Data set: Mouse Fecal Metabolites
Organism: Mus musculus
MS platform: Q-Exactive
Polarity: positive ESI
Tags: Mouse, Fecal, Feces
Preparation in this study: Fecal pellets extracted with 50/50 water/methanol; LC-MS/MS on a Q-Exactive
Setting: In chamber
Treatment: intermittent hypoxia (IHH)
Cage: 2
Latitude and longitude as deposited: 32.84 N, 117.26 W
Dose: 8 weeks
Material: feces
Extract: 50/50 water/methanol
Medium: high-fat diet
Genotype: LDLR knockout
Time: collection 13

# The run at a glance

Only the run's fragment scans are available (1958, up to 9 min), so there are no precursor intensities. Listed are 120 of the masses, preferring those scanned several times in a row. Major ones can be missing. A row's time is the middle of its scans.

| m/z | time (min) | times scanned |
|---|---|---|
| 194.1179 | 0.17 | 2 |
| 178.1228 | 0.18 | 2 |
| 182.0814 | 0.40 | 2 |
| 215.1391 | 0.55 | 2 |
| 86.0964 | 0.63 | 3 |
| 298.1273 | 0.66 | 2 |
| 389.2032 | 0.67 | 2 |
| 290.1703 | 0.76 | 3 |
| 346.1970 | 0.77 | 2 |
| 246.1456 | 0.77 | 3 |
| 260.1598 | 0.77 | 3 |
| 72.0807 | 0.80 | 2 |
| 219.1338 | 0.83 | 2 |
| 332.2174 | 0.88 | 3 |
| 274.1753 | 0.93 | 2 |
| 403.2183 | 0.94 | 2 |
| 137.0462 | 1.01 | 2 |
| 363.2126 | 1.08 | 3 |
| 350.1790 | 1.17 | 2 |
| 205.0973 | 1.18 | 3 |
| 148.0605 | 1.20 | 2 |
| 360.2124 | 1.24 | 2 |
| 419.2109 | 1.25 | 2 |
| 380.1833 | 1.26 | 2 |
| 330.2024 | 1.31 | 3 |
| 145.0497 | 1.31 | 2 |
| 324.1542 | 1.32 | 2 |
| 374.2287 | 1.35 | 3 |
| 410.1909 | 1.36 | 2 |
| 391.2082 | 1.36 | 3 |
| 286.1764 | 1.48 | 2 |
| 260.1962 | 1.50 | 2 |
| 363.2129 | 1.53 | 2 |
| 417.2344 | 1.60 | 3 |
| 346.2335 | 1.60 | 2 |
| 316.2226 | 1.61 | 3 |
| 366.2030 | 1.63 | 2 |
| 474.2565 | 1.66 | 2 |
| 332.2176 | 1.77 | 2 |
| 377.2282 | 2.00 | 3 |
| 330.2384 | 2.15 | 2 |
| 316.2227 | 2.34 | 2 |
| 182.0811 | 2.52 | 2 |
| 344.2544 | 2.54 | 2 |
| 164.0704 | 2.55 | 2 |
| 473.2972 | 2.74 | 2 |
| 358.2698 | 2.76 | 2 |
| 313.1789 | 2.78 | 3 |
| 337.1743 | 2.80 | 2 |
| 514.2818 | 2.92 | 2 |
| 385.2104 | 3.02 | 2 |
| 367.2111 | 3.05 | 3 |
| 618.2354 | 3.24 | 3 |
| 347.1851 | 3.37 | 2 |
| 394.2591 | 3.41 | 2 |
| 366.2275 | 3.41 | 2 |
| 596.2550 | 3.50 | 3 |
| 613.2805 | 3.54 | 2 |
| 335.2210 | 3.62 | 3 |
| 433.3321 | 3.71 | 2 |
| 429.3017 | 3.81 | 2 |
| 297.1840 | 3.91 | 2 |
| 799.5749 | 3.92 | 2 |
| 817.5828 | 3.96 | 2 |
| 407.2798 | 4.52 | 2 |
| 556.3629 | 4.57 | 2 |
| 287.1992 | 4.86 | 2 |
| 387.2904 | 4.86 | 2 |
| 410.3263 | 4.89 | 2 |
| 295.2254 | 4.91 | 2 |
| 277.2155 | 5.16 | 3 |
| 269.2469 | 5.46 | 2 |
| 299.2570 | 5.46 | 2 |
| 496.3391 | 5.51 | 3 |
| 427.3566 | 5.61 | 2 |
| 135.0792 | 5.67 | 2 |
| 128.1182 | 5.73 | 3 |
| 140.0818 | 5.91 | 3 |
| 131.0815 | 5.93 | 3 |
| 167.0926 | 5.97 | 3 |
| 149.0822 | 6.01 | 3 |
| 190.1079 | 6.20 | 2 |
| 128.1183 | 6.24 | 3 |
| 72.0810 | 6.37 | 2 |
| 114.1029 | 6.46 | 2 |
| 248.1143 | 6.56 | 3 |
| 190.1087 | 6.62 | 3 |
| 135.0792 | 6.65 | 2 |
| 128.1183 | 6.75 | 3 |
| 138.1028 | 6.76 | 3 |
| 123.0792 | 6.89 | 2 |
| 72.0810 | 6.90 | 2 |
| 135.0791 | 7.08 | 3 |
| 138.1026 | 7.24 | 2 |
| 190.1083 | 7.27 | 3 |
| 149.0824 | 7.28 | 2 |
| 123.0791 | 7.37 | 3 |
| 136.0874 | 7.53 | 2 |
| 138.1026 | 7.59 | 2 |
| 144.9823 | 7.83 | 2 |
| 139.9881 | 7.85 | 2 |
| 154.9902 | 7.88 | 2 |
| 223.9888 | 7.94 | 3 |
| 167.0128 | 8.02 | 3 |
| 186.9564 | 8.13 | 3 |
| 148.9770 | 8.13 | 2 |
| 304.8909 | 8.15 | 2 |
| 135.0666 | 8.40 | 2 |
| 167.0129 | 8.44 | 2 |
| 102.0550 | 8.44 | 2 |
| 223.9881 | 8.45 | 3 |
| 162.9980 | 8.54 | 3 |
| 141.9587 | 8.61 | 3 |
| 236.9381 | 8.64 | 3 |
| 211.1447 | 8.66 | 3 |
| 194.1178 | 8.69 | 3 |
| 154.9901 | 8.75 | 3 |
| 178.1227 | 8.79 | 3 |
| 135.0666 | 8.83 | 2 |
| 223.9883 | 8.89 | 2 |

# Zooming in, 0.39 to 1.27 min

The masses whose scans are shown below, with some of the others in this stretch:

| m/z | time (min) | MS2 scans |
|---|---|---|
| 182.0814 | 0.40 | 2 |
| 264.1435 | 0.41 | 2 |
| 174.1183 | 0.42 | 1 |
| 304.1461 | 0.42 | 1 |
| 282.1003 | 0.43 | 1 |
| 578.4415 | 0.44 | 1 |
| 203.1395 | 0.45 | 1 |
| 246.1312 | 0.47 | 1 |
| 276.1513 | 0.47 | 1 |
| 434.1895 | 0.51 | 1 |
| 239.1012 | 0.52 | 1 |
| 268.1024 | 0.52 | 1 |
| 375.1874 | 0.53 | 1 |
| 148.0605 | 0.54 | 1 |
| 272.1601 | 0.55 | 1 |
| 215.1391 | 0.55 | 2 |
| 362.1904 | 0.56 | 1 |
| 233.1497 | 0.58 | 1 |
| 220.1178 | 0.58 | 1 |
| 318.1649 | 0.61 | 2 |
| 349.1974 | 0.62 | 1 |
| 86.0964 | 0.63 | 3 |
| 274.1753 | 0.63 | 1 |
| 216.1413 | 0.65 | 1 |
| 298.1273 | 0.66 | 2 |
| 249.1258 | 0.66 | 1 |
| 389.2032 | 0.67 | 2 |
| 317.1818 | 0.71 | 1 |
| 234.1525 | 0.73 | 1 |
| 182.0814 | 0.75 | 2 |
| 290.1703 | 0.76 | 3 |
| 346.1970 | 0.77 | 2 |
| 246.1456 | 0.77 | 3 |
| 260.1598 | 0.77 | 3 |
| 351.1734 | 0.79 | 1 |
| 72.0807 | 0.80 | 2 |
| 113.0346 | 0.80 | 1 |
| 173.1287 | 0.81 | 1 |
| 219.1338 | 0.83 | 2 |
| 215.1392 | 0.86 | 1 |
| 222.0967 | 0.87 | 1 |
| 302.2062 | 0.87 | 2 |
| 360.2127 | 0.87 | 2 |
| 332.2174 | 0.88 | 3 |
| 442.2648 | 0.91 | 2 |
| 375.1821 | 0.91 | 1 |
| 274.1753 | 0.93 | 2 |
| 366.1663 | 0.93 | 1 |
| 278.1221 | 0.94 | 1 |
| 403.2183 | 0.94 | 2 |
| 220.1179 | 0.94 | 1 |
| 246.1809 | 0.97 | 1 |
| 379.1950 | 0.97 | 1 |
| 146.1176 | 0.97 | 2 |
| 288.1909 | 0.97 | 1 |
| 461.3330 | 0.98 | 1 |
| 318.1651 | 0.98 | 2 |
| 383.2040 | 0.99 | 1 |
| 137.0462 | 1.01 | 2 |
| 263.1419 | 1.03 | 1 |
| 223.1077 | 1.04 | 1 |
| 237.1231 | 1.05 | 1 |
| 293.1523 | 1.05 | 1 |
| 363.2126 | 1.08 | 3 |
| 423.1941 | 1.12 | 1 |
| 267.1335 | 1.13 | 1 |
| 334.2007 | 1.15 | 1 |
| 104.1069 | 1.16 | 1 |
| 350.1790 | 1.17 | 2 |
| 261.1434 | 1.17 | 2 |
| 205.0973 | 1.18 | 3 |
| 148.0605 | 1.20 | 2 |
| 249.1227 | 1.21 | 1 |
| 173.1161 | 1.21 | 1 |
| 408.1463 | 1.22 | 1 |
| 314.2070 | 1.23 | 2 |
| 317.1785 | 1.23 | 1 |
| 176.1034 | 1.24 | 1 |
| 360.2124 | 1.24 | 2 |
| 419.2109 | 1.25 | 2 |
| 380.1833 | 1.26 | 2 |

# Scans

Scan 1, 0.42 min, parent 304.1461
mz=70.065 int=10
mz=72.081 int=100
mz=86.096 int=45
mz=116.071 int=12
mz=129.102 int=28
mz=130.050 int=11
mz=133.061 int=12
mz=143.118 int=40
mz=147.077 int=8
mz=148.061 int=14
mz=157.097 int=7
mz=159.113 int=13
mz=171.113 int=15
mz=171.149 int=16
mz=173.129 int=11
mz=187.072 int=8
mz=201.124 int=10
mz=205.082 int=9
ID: Small ions: 116.071 C5H10NO2+, 86.096 C5H12N+, 72.081 C4H10N+, 70.065 C4H8N+. Formula: undetermined. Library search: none.

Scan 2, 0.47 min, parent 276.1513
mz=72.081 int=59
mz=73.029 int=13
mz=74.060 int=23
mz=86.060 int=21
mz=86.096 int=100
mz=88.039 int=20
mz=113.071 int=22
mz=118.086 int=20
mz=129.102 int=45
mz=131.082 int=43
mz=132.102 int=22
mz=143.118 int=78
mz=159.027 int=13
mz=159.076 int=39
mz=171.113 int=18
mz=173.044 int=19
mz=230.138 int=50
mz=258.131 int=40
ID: Small ions: 118.086 C5H12NO2+, 86.096 C5H12N+, 74.060 C3H8NO+, 73.029 C3H5O2+, 72.081 C4H10N+. Formula: undetermined. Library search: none.

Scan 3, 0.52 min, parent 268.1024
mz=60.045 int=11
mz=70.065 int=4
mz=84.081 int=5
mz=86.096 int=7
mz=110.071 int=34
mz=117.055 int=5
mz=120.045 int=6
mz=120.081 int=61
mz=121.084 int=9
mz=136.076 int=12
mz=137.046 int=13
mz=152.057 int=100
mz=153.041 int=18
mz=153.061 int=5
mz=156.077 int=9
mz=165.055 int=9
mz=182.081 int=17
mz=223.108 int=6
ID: C10H14N5O4+; most likely C10H13N5O4 as [M+H]+. No structure assigned. A better scan would help confirm this. Estimated probability 0.80.
Ranked candidates for C10H13N5O4 [M+H]+: 2'-Deoxyguanosine, N=c1nc(O)c2ncn(C3CC(O)C(CO)O3)c2[nH]1, p=0.25 | something else, p=0.75
Peak assignments: 156.077 = C6H10N3O2+ | 153.041 = C5H5N4O2+ | 152.057 = C5H6N5O+ | 137.046 = C5H5N4O+ | 136.076 = C8H10NO+ | 120.081 = C8H10N+ | 120.045 = C7H6NO+ | 117.055 = C5H9O3+ | 110.071 = C5H8N3+ | 84.081 = C5H10N+ | 70.065 = C4H8N+ | 60.045 = C2H6NO+

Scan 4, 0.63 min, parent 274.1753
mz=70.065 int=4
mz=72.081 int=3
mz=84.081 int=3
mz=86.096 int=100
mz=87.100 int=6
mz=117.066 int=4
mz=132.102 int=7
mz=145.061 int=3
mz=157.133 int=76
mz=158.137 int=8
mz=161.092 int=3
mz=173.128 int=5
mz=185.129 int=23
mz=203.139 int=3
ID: C12H24N3O4+; most likely C12H23N3O4 as [M+H]+. No structure assigned. Estimated probability 0.97. Class: Polypeptides.
Ranked candidates for C12H23N3O4 [M+H]+: Ile-Ala-Ala, CCC(C)C(N)C(=O)NC(C)C(=O)NC(C)C(=O)O, p=0.13 | Leu-Ala-Ala, CC(C)CC(N)C(=O)NC(C)C(=O)NC(C)C(=O)O, p=0.07 | Ala-Ile-Ala, CCC(C)C(NC(=O)C(C)N)C(=O)NC(C)C(=O)O, p=0.05 | Ala-Leu-Ala, CC(C)CC(NC(=O)C(C)N)C(=O)NC(C)C(=O)O, p=0.03 | something else, p=0.72
Peak assignments: 185.129 = C9H17N2O2+ (C3H7NO2 lost) | 173.128 = C8H17N2O2+ | 157.133 = C8H17N2O+ | 132.102 = C6H14NO2+ | 86.096 = C5H12N+ | 70.065 = C4H8N+

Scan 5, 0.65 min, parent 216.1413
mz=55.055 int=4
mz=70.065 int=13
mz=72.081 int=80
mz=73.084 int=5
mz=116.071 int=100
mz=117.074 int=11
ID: [M+H]+ of C10H18N2O3; a weak lead is Valylproline, CC(C)C(N)C(=O)N1CCCC1C(=O)O or something close to it. Estimated probability 0.70. Class: Carboxylic acids and derivatives. The selected precursor is its M+1 isotope peak.

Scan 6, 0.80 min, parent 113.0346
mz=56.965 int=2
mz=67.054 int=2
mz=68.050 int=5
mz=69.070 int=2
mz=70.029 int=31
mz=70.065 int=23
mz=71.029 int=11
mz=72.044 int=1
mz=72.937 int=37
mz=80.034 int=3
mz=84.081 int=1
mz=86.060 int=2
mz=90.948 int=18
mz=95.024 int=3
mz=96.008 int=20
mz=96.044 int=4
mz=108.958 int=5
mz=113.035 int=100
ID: [M+H]+ of C4H4N2O2, probably Uracil, O=c1cc[nH]c(=O)[nH]1.

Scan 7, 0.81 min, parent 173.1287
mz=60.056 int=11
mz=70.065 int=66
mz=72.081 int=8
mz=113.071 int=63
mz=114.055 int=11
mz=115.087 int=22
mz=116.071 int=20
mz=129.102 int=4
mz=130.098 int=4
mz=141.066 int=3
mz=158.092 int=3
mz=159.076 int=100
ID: Tentative composition C8H17N2O2+. A better scan would help confirm this. Estimated probability 0.86.
Peak assignments: 129.102 = C6H13N2O+ (C2H4O lost) | 116.071 = C5H10NO2+ (C3H7N lost) | 115.087 = C5H11N2O+ (C3H6O lost) | 114.055 = C5H8NO2+ (C3H9N lost) | 113.071 = C5H9N2O+ (C3H8O lost) | 72.081 = C4H10N+ | 70.065 = C4H8N+

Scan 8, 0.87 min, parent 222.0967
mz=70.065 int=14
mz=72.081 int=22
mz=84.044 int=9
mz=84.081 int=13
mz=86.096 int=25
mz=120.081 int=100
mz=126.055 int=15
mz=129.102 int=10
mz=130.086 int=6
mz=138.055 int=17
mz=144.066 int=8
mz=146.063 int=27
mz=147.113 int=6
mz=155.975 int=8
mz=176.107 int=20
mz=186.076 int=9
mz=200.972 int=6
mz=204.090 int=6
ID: Ion formula C8H16NO6+; adduct and structure open.

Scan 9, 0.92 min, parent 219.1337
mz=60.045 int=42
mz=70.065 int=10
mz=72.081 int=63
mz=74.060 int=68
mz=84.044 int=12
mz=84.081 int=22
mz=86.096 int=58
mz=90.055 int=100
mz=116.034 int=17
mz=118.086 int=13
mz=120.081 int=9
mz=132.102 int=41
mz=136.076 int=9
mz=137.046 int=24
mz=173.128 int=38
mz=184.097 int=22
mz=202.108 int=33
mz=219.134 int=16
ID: C9H19N2O4+; most likely C9H18N2O4 as [M+H]+. No structure assigned. Estimated probability 0.99. Class: Carboxylic acids and derivatives.
Ranked candidates for C9H18N2O4 [M+H]+: Ser-Ile, CCC(C)C(NC(=O)C(N)CO)C(=O)O, p=0.08 | Serylleucine, CC(C)CC(NC(=O)C(N)CO)C(=O)O, p=0.05 | something else, p=0.87
Peak assignments: 219.134 = precursor | 202.108 = C9H16NO4+ (NH3 lost) | 184.097 = C9H14NO3+ (H2O + NH3 lost) | 173.128 = C8H17N2O2+ (CH2O2 lost) | 136.076 = C8H10NO+ | 132.102 = C6H14NO2+ (C3H5NO2 lost) | 120.081 = C8H10N+ | 118.086 = C5H12NO2+ | 116.034 = C4H6NO3+ | 90.055 = C3H8NO2+ | 86.096 = C5H12N+ | 84.081 = C5H10N+ | 84.044 = C4H6NO+ | 74.060 = C3H8NO+ | 72.081 = C4H10N+ | 70.065 = C4H8N+ | 60.045 = C2H6NO+

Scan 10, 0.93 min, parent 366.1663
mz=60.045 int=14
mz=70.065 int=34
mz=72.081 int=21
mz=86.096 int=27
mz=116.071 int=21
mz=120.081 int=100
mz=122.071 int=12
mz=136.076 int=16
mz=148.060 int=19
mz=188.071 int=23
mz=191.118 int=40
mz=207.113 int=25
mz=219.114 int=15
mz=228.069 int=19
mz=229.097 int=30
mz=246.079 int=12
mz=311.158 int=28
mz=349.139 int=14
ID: C17H24N3O6+; most likely C17H23N3O6 as [M+H]+. No structure assigned. Estimated probability 0.92.
Ranked candidates for C17H23N3O6 [M+H]+: Ala-Phe-Glu, CC(N)C(=O)NC(Cc1ccccc1)C(=O)NC(CCC(=O)O)C(=O)O, p=0.08 | Phe-Ala-Glu, CC(NC(=O)C(N)Cc1ccccc1)C(=O)NC(CCC(=O)O)C(=O)O, p=0.08 | something else, p=0.84
Peak assignments: 349.139 = C17H21N2O6+ (NH3 lost) | 311.158 = C15H23N2O5+ (C2HNO lost) | 229.097 = C13H13N2O2+ | 219.114 = C12H15N2O2+ | 207.113 = C11H15N2O2+ | 191.118 = C11H15N2O+ | 188.071 = C11H10NO2+ | 148.060 = C5H10NO4+ | 136.076 = C8H10NO+ | 122.071 = C6H8N3+ | 120.081 = C8H10N+ | 116.071 = C5H10NO2+ | 86.096 = C5H12N+ | 72.081 = C4H10N+ | 70.065 = C4H8N+ | 60.045 = C2H6NO+

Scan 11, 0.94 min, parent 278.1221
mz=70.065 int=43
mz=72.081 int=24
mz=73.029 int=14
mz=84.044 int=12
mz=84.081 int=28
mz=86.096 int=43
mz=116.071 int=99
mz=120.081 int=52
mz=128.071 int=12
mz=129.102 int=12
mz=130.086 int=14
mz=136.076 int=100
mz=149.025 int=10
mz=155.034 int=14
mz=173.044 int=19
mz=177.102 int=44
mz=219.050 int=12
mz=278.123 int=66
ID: Tentative composition C11H20NO7+. Estimated probability 0.86.
Peak assignments: 278.123 = precursor | 219.050 = C8H11O7+ (C3H9N lost) | 173.044 = C7H9O5+ | 136.076 = C8H10NO+ | 130.086 = C6H12NO2+ | 128.071 = C6H10NO2+ | 120.081 = C8H10N+ | 116.071 = C5H10NO2+ | 86.096 = C5H12N+ | 84.081 = C5H10N+ | 84.044 = C4H6NO+ | 73.029 = C3H5O2+ | 72.081 = C4H10N+ | 70.065 = C4H8N+

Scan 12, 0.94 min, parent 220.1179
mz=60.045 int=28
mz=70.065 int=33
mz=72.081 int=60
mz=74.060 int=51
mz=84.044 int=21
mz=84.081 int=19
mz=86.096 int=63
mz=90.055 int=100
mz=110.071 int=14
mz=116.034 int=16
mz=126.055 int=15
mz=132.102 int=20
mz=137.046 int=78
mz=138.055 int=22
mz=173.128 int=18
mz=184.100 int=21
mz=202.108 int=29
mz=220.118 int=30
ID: C9H18NO5+; most likely C9H17NO5 as [M+H]+. No structure assigned. Estimated probability 0.99.
Ranked candidates for C9H17NO5 [M+H]+: pantothenic acid, CC(C)(CO)C(O)C(=O)NCCC(=O)O, p=0.36 | 2-[(2,4-dihydroxy-3,3-dimethylbutanoyl)amino]propanoic acid, CC(NC(=O)C(O)C(C)(C)CO)C(=O)O, p=0.05 | something else, p=0.59
Peak assignments: 220.118 = precursor | 202.108 = C9H16NO4+ (H2O lost) | 138.055 = C7H8NO2+ | 132.102 = C6H14NO2+ (C3H4O3 lost) | 126.055 = C6H8NO2+ | 116.034 = C4H6NO3+ | 90.055 = C3H8NO2+ | 86.096 = C5H12N+ | 84.081 = C5H10N+ | 84.044 = C4H6NO+ | 74.060 = C3H8NO+ | 72.081 = C4H10N+ | 70.065 = C4H8N+ | 60.045 = C2H6NO+

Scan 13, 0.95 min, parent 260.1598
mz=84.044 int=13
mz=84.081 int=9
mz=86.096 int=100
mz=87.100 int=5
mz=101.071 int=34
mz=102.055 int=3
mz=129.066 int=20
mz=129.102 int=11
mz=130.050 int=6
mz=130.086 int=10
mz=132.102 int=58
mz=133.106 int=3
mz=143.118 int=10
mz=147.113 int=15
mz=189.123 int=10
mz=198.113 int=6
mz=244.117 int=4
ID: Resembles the [M+H]+ spectrum of Gly-Ile (CCC(C)C(NC(=O)CN)C(=O)O, m/z 189.1234); the precursor differs by +C3H5NO. 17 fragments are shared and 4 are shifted. That gives C11H21N3O4 ([M+H]+). Treat the relationship as a lead only.
Peak assignments: 189.123 = C8H17N2O3+ (C3H5NO lost) | 147.113 = C6H15N2O2+ | 143.118 = C7H15N2O+ | 132.102 = C6H14NO2+ | 130.086 = C6H12NO2+ | 130.050 = C5H8NO3+ | 129.102 = C6H13N2O+ | 102.055 = C4H8NO2+ | 86.096 = C5H12N+ | 84.081 = C5H10N+ | 84.044 = C4H6NO+

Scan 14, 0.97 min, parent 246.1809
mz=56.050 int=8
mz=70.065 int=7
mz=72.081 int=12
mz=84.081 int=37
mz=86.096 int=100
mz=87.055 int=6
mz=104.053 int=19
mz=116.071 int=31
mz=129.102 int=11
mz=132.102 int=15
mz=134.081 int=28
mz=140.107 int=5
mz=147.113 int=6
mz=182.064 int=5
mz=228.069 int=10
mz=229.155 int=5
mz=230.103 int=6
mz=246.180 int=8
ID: C11H24N3O3+; most likely C11H23N3O3 as [M+H]+. No structure assigned. Estimated probability 0.97. Class: Carboxylic acids and derivatives.
Ranked candidates for C11H23N3O3 [M+H]+: Lysylvaline, CC(C)C(NC(=O)C(N)CCCCN)C(=O)O, p=0.08 | 2-[[(2S)-2,5-diaminopentanoyl]amino]-3-methylpentanoic acid, CCC(C)C(NC(=O)C(N)CCCN)C(=O)O (in silico), p=0.05 | Valyllysine, CC(C)C(N)C(=O)NC(CCCCN)C(=O)O, p=0.04 | something else, p=0.83
Peak assignments: 246.180 = precursor | 229.155 = C11H21N2O3+ (NH3 lost) | 147.113 = C6H15N2O2+ (C5H9NO lost) | 140.107 = C8H14NO+ | 134.081 = C5H12NO3+ | 132.102 = C6H14NO2+ | 129.102 = C6H13N2O+ | 116.071 = C5H10NO2+ | 87.055 = C3H7N2O+ | 86.096 = C5H12N+ | 84.081 = C5H10N+ | 72.081 = C4H10N+ | 70.065 = C4H8N+ | 56.050 = C3H6N+

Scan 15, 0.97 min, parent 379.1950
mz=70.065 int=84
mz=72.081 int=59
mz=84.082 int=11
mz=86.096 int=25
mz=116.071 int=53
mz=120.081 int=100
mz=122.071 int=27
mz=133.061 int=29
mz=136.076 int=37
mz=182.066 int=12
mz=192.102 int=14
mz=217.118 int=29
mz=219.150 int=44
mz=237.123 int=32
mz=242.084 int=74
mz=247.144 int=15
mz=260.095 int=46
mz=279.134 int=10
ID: [M+H]+ of C18H26N4O5; a weak lead is Val-Phe-Asn, CC(C)C(N)C(=O)NC(Cc1ccccc1)C(=O)NC(CC(N)=O)C(=O)O or something close to it. Estimated probability 0.52. Class: Polypeptides.
Ranked candidates for C18H26N4O5 [M+H]+: Val-Phe-Asn, CC(C)C(N)C(=O)NC(Cc1ccccc1)C(=O)NC(CC(N)=O)C(=O)O, p=0.41 | Phe-Val-Asn, CC(C)C(NC(=O)C(N)Cc1ccccc1)C(=O)NC(CC(N)=O)C(=O)O, p=0.11 | something else, p=0.48
Peak assignments: 279.134 = C14H19N2O4+ | 247.144 = C14H19N2O2+ | 237.123 = C12H17N2O3+ | 219.150 = C13H19N2O+ | 217.118 = C9H17N2O4+ | 192.102 = C11H14NO2+ | 136.076 = C8H10NO+ | 133.061 = C4H9N2O3+ | 122.071 = C6H8N3+ | 120.081 = C8H10N+ | 116.071 = C5H10NO2+ | 86.096 = C5H12N+ | 84.082 = C5H10N+ | 72.081 = C4H10N+ | 70.065 = C4H8N+

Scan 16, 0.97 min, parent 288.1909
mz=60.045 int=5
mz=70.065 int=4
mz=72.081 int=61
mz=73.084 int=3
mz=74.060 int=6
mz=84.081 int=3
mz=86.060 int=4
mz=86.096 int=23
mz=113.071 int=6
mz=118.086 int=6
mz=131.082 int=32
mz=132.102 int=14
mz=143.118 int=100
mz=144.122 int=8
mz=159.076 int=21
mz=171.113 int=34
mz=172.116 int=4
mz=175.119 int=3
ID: [M+H]+ of C13H25N3O4; a weak lead is Ala-Val-Val, CC(N)C(=O)NC(C(=O)NC(C(=O)O)C(C)C)C(C)C or something close to it. Estimated probability 0.61.
Peak assignments: 171.113 = C8H15N2O2+ | 159.076 = C6H11N2O3+ | 143.118 = C7H15N2O+ | 132.102 = C6H14NO2+ | 131.082 = C5H11N2O2+ | 118.086 = C5H12NO2+ | 113.071 = C5H9N2O+ | 86.096 = C5H12N+ | 86.060 = C4H8NO+ | 74.060 = C3H8NO+ | 72.081 = C4H10N+ | 60.045 = C2H6NO+

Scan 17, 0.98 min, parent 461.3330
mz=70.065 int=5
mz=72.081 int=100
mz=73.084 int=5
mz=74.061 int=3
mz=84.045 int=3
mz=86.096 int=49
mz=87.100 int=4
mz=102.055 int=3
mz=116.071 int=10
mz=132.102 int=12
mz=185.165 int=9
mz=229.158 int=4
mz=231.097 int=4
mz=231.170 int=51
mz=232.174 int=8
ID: Ion formula C22H45N4O6+; adduct and structure open. Estimated probability 0.98. Class: Carboxylic acids and derivatives.
Peak assignments: 231.170 = C11H23N2O3+ | 231.097 = C9H15N2O5+ | 185.165 = C10H21N2O+ | 132.102 = C6H14NO2+ | 116.071 = C5H10NO2+ | 86.096 = C5H12N+ | 72.081 = C4H10N+ | 70.065 = C4H8N+

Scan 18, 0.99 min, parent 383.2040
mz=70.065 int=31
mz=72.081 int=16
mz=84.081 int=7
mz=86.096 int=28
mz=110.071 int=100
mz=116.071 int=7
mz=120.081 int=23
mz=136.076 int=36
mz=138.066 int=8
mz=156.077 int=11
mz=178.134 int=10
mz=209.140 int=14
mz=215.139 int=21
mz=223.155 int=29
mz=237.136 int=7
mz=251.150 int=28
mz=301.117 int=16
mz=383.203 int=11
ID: Small ions: 120.081 C8H10N+, 116.071 C5H10NO2+, 86.096 C5H12N+, 84.081 C5H10N+, 72.081 C4H10N+, 70.065 C4H8N+. Formula: undetermined. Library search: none.

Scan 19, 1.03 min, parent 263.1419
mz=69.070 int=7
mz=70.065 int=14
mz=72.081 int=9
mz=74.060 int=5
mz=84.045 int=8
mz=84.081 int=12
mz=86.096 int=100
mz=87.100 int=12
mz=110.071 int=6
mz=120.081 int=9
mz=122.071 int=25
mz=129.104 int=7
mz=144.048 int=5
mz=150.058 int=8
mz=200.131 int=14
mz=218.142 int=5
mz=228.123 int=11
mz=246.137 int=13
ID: Level 3: C11H22N2O3S | [M+H]+ | H-Ile-Met-OH or isomer | N(C(=O)C(N)C(C)CC)C(CCSC)C(=O)O Alternative with the same formula: Leu-met (CSCCC(NC(=O)C(N)CC(C)C)C(=O)O). Compound class: Carboxylic acids and derivatives.
Peak assignments: 150.058 = C5H12NO2S+ | 144.048 = C6H10NOS+ | 120.081 = C8H10N+ | 86.096 = C5H12N+ | 84.081 = C5H10N+ | 84.045 = C4H6NO+ | 74.060 = C3H8NO+ | 72.081 = C4H10N+ | 70.065 = C4H8N+ | 69.070 = C5H9+

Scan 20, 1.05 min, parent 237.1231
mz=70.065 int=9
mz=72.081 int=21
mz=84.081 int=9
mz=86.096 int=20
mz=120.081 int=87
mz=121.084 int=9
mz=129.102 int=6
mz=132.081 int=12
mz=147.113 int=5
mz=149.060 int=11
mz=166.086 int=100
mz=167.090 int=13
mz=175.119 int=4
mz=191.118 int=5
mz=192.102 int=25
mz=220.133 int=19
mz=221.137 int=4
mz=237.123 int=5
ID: C12H17N2O3+; most likely C12H16N2O3 as [M+H]+. No structure assigned. Estimated probability 0.99. Class: Carboxylic acids and derivatives.
Ranked candidates for C12H16N2O3 [M+H]+: Ala-phe, CC(N)C(=O)NC(Cc1ccccc1)C(=O)O, p=0.26 | beta-Ala-Phe, NCCC(=O)NC(Cc1ccccc1)C(=O)O, p=0.05 | 2-[[2-(methylamino)acetyl]amino]-3-phenylpropanoic acid, CNCC(=O)NC(Cc1ccccc1)C(=O)O (in silico), p=0.03 | something else, p=0.66
Peak assignments: 237.123 = precursor | 192.102 = C11H14NO2+ (CH3NO lost) | 191.118 = C11H15N2O+ (CH2O2 lost) | 166.086 = C9H12NO2+ (C3H5NO lost) | 149.060 = C9H9O2+ (C3H8N2O lost) | 132.081 = C9H10N+ | 129.102 = C6H13N2O+ | 120.081 = C8H10N+ | 86.096 = C5H12N+ | 84.081 = C5H10N+ | 72.081 = C4H10N+ | 70.065 = C4H8N+

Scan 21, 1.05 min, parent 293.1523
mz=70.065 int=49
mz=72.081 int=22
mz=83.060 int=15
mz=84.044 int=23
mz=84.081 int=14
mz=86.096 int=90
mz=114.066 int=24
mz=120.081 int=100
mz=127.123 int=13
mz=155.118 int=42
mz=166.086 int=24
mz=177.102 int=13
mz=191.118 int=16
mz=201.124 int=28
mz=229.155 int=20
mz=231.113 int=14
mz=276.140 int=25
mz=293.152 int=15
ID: Small ions: 127.123 C7H15N2+, 120.081 C8H10N+, 86.096 C5H12N+, 84.081 C5H10N+, 84.044 C4H6NO+, 83.060 C4H7N2+, 72.081 C4H10N+, 70.065 C4H8N+. Tentative formulas, best first: C12H25N2O4S+, score 0.15. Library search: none.

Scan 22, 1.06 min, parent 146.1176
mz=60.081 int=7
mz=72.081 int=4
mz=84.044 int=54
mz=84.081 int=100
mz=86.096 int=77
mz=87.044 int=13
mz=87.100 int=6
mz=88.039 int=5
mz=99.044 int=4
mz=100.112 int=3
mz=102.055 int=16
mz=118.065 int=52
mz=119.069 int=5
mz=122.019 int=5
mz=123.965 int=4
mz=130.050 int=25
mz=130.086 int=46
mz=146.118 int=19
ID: Ion formula C7H16NO2+; adduct and structure open. Estimated probability 0.99.
Peak assignments: 146.118 = precursor | 130.086 = C6H12NO2+ (CH4 lost) | 102.055 = C4H8NO2+ (C3H8 lost) | 88.039 = C3H6NO2+ (C4H10 lost) | 87.044 = C4H7O2+ (C3H9N lost) | 86.096 = C5H12N+ (C2H4O2 lost) | 84.081 = C5H10N+ (C2H6O2 lost) | 84.044 = C4H6NO+ | 72.081 = C4H10N+ (C3H6O2 lost) | 60.081 = C3H10N+ (C4H6O2 lost)

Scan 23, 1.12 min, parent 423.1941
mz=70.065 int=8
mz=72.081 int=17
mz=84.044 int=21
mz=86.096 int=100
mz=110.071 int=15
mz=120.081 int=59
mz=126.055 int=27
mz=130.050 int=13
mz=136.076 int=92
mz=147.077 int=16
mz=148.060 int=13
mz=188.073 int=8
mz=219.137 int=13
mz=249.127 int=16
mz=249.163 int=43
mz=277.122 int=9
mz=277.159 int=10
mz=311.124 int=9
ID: Small ions: 130.050 C5H8NO3+, 120.081 C8H10N+, 86.096 C5H12N+, 84.044 C4H6NO+, 72.081 C4H10N+, 70.065 C4H8N+. Tentative formulas, best first: C21H31N2O5S+, score 0.14. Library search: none.

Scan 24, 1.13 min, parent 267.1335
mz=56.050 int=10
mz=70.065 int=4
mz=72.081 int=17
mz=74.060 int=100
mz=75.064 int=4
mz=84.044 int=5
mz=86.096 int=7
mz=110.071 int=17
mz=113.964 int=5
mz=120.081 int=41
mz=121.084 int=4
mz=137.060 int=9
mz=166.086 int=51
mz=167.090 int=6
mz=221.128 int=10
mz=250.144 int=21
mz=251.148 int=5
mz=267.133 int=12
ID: Putatively H-Thr-Phe-OH (C13H18N2O4, [M+H]+): CC(O)C(N)C(=O)NC(Cc1ccccc1)C(=O)O. Belongs to Organic acids and derivatives / Carboxylic acids and derivatives.
Peak assignments: 267.133 = precursor | 221.128 = C12H17N2O2+ (CH2O2 lost) | 166.086 = C9H12NO2+ | 137.060 = C8H9O2+ | 120.081 = C8H10N+ phenylalanine immonium | 86.096 = C5H12N+ | 84.044 = C4H6NO+ | 74.060 = C3H8NO+ | 72.081 = C4H10N+ | 70.065 = C4H8N+ | 56.050 = C3H6N+

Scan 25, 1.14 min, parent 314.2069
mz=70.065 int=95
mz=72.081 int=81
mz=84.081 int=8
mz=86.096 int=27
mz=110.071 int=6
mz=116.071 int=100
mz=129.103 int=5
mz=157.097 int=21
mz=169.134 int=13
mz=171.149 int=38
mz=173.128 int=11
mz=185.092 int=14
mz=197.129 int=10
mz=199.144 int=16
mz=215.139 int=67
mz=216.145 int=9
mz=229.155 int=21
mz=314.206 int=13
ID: C15H28N3O4+; most likely C15H27N3O4 as [M+H]+. No structure assigned. Estimated probability 0.94.
Peak assignments: 314.206 = precursor | 229.155 = C11H21N2O3+ (C4H7NO lost) | 215.139 = C10H19N2O3+ (C5H9NO lost) | 199.144 = C10H19N2O2+ | 197.129 = C10H17N2O2+ | 185.092 = C8H13N2O3+ | 173.128 = C8H17N2O2+ | 171.149 = C9H19N2O+ | 169.134 = C9H17N2O+ | 157.097 = C7H13N2O2+ | 129.103 = C6H13N2O+ | 116.071 = C5H10NO2+ | 110.071 = C5H8N3+ | 86.096 = C5H12N+ | 84.081 = C5H10N+ | 72.081 = C4H10N+ | 70.065 = C4H8N+

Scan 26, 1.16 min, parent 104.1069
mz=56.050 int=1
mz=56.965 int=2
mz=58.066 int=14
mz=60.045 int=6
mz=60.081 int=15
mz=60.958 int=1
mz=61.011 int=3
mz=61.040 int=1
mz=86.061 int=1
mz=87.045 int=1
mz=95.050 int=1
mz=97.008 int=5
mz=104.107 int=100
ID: [M]+ of C5H14NO: Choline, C[N+](C)(C)CCO. Estimated probability 0.94. Class: Organonitrogen compounds.
Ranked candidates for C5H14NO [M]+: Choline, C[N+](C)(C)CCO, p=0.94 | something else, p=0.06
Peak assignments: 104.107 = precursor | 60.081 = C3H10N+ protonated trimethylamine | 60.045 = C2H6NO+ (C3H8 lost) | 58.066 = C3H8N+ dimethyliminium | 56.050 = C3H6N+

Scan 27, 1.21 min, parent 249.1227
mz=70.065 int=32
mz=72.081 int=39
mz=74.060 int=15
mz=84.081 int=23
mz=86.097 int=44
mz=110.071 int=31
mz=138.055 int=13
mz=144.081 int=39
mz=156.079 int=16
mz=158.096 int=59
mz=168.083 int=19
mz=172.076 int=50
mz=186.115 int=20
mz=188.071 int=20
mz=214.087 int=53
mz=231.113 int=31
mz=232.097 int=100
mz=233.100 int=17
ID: Comes out with scan 24, and together they fit one molecule, C13H18N2O4, as [M+H]+ there and [M+H-H2O]+ here. So this ion is probably C13H17N2O3+.
Ranked candidates for C13H16N2O3 [M+H]+: 2-amino-3-[2-(2-hydroxyethyl)-1H-indol-3-yl]propanoic acid, NC(Cc1c(CCO)[nH]c2ccccc12)C(=O)O, p=0.20 | something else, p=0.80
Peak assignments: 232.097 = C13H14NO3+ (NH3 lost) | 231.113 = C13H15N2O2+ (H2O lost) | 214.087 = C13H12NO2+ (H2O + NH3 lost) | 188.071 = C11H10NO2+ (C2H7NO lost) | 172.076 = C11H10NO+ (C2H7NO2 lost) | 158.096 = C11H12N+ (C2H5NO3 lost) | 144.081 = C10H10N+ | 138.055 = C7H8NO2+ | 86.097 = C5H12N+ | 84.081 = C5H10N+ | 74.060 = C3H8NO+ | 72.081 = C4H10N+ | 70.065 = C4H8N+

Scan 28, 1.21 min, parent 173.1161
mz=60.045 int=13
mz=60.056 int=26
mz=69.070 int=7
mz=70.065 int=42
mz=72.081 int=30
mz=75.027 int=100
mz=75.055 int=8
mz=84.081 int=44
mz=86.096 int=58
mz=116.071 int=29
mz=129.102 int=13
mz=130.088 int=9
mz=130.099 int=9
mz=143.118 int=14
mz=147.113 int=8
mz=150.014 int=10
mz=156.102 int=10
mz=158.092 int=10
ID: Small ions: 116.071 C5H10NO2+, 69.070 C5H9+. Formula: undetermined. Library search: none.

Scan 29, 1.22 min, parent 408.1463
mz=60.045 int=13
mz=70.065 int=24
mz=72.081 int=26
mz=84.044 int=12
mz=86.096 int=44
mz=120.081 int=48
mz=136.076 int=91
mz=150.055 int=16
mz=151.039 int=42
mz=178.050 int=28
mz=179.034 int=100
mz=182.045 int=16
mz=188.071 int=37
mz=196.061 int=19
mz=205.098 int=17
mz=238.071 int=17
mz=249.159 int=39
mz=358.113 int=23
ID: C16H26NO11+; most likely C16H25NO11 as [M+H]+. No structure assigned. Estimated probability 0.92. Class: Organooxygen compounds.
Ranked candidates for C16H25NO11 [M+H]+: COC1(C(=O)O)CC(O)C(NC(C)=O)C(C(OC(C)=O)C(O)COC(C)=O)O1 (in silico), p=0.06 | COC1(C(=O)O)CC(OC(C)=O)C(NC(C)=O)C(C(O)C(O)COC(C)=O)O1, p=0.03 | COC(COC(C)=O)C(OC(C)=O)C1OC(O)(C(=O)O)CC(O)C1NC(C)=O (in silico), p=0.03 | something else, p=0.88
Peak assignments: 358.113 = C15H20NO9+ | 196.061 = C9H10NO4+ | 188.071 = C11H10NO2+ | 182.045 = C8H8NO4+ | 179.034 = C9H7O4+ | 178.050 = C9H8NO3+ | 151.039 = C8H7O3+ | 150.055 = C8H8NO2+ | 136.076 = C8H10NO+ | 120.081 = C8H10N+ | 86.096 = C5H12N+ | 84.044 = C4H6NO+ | 72.081 = C4H10N+ | 70.065 = C4H8N+ | 60.045 = C2H6NO+

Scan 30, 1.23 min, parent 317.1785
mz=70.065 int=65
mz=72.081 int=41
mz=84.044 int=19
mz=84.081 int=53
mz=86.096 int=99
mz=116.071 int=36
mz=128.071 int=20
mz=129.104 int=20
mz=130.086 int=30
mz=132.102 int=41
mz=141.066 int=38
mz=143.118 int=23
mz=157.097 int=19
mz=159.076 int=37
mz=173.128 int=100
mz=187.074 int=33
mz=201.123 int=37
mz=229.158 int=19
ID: C13H25N4O5+; most likely C13H24N4O5 as [M+H]+. No structure assigned. Estimated probability 0.91.
Ranked candidates for C13H24N4O5 [M+H]+: Gln-Gly-Ile, CCC(C)C(NC(=O)CNC(=O)C(N)CCC(N)=O)C(=O)O, p=0.09 | Gln-Gly-Leu, CC(C)CC(NC(=O)CNC(=O)C(N)CCC(N)=O)C(=O)O, p=0.05 | something else, p=0.86
Peak assignments: 201.123 = C9H17N2O3+ | 173.128 = C8H17N2O2+ | 159.076 = C6H11N2O3+ | 157.097 = C7H13N2O2+ | 143.118 = C7H15N2O+ | 141.066 = C6H9N2O2+ | 132.102 = C6H14NO2+ | 130.086 = C6H12NO2+ | 128.071 = C6H10NO2+ | 116.071 = C5H10NO2+ | 86.096 = C5H12N+ | 84.081 = C5H10N+ | 84.044 = C4H6NO+ | 72.081 = C4H10N+ | 70.065 = C4H8N+

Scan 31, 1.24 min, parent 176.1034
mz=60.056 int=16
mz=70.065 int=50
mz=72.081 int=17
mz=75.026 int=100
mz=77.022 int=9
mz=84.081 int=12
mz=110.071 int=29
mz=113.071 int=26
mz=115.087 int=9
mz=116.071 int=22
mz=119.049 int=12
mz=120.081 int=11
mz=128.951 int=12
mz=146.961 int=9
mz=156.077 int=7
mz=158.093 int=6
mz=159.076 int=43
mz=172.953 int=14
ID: [M+H]+ of C6H13N3O3, probably Citrulline, NC(=O)NCCCC(N)C(=O)O. Estimated probability 0.84. Class: Carboxylic acids and derivatives.
Ranked candidates for C6H13N3O3 [M+H]+: Citrulline, NC(=O)NCCCC(N)C(=O)O, p=0.84 | something else, p=0.16
Peak assignments: 159.076 = C6H11N2O3+ (NH3 lost) | 158.093 = C6H12N3O2+ (H2O lost) | 116.071 = C5H10NO2+ (CH4N2O lost) | 115.087 = C5H11N2O+ (CH3NO2 lost) | 113.071 = C5H9N2O+ (CH5NO2 lost) | 110.071 = C5H8N3+ | 84.081 = C5H10N+ (CH4N2O3 lost) | 72.081 = C4H10N+ | 70.065 = C4H8N+

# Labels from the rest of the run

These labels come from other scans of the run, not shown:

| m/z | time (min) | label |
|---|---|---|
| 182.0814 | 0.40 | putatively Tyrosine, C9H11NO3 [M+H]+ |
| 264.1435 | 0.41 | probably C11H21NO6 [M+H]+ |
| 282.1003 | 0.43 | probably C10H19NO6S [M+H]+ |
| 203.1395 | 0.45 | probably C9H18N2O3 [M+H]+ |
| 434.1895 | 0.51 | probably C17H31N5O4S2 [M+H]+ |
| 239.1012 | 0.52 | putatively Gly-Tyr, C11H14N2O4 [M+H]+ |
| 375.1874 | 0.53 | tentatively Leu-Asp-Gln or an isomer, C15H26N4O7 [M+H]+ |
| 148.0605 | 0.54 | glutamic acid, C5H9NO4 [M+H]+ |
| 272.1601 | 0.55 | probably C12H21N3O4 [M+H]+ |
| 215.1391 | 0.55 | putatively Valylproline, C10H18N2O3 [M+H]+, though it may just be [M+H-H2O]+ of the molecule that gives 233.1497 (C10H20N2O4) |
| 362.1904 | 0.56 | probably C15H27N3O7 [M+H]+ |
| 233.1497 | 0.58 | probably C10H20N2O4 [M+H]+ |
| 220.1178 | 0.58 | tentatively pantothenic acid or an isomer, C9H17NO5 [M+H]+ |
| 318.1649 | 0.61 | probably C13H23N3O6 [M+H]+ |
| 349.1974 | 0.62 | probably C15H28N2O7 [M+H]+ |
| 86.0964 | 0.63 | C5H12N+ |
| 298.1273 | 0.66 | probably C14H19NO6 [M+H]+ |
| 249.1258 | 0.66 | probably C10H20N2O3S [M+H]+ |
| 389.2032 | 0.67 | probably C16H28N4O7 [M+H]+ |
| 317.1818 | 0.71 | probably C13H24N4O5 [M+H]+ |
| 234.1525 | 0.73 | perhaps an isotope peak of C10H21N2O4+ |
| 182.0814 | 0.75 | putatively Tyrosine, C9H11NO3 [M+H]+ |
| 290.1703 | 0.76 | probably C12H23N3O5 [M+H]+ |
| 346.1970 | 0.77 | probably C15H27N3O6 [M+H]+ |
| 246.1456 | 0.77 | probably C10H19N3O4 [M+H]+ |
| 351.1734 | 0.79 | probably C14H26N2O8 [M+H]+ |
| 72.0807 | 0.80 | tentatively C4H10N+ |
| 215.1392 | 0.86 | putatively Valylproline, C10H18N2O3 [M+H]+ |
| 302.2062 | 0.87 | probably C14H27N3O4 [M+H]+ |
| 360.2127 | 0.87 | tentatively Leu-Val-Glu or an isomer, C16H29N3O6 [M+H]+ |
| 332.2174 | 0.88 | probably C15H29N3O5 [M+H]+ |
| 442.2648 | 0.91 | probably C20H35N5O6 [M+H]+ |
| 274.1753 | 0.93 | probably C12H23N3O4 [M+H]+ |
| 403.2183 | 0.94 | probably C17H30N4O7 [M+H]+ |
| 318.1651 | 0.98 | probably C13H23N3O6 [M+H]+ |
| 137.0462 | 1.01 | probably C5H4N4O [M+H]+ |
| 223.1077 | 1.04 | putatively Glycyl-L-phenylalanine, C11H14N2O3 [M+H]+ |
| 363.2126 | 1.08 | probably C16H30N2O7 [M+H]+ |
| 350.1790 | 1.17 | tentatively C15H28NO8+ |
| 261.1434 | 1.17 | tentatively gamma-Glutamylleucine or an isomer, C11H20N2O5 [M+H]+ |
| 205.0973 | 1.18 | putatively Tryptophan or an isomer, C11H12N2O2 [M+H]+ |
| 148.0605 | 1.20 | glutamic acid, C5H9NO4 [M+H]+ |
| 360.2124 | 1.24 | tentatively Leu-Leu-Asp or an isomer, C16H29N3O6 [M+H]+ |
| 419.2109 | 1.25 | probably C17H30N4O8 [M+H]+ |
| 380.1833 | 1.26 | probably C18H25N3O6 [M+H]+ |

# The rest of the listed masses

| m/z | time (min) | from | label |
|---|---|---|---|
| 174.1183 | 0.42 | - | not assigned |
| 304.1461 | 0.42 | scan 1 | not assigned |
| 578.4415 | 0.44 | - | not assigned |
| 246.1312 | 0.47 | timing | probably [M+H-H2O]+ of the molecule that gives 264.1435 (C11H21NO6) |
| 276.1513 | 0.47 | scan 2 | not assigned |
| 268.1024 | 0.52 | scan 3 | probably C10H13N5O4 [M+H]+ |
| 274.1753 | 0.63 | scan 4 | probably C12H23N3O4 [M+H]+ |
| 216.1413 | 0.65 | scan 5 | perhaps an isotope peak of C10H19N2O3+ |
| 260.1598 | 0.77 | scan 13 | probably C11H21N3O4 [M+H]+ |
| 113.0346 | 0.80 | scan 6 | likely Uracil, C4H4N2O2 [M+H]+ |
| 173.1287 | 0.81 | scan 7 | tentatively C8H17N2O2+ |
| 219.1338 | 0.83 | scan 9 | probably C9H18N2O4 [M+H]+ |
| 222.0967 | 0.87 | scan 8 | probably C8H16NO6+ |
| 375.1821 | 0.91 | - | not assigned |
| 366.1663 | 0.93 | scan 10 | probably C17H23N3O6 [M+H]+ |
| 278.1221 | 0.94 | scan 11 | tentatively C11H20NO7+ |
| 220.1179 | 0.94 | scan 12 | probably C9H17NO5 [M+H]+ |
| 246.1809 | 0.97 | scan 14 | probably C11H23N3O3 [M+H]+ |
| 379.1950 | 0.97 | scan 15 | tentatively Val-Phe-Asn or an isomer, C18H26N4O5 [M+H]+ |
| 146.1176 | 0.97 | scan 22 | C7H16NO2+ |
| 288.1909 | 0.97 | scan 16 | tentatively Ala-Val-Val or an isomer, C13H25N3O4 [M+H]+ |
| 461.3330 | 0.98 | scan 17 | C22H45N4O6+ |
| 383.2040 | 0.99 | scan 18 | not assigned |
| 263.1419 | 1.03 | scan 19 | tentatively H-Ile-Met-OH or an isomer, C11H22N2O3S [M+H]+ |
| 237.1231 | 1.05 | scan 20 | probably C12H16N2O3 [M+H]+ |
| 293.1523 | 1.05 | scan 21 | not assigned |
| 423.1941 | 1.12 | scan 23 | not assigned |
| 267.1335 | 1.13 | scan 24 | putatively H-Thr-Phe-OH, C13H18N2O4 [M+H]+ |
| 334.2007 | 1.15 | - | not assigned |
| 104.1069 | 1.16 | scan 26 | Choline, C5H14NO [M]+ |
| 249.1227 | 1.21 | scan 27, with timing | probably [M+H-H2O]+ of the molecule that gives 267.1335 (putatively H-Thr-Phe-OH) |
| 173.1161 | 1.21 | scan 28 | not assigned |
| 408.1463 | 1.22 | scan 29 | probably C16H25NO11 [M+H]+ |
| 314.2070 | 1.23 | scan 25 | probably C15H27N3O4 [M+H]+ |
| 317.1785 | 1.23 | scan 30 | probably C13H24N4O5 [M+H]+ |
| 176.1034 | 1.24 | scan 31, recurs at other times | likely Citrulline, C6H13N3O3 [M+H]+ (perhaps background, or a peak's tail) |

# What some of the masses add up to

- At 0.41 min, 2 masses probably come from one molecule, C11H21NO6: 264.1435 [M+H]+ and 246.1312 [M+H-H2O]+.
- At 1.13 min, 2 masses probably come from one molecule, putatively H-Thr-Phe-OH (C13H18N2O4): 267.1335 [M+H]+ and 249.1227 [M+H-H2O]+.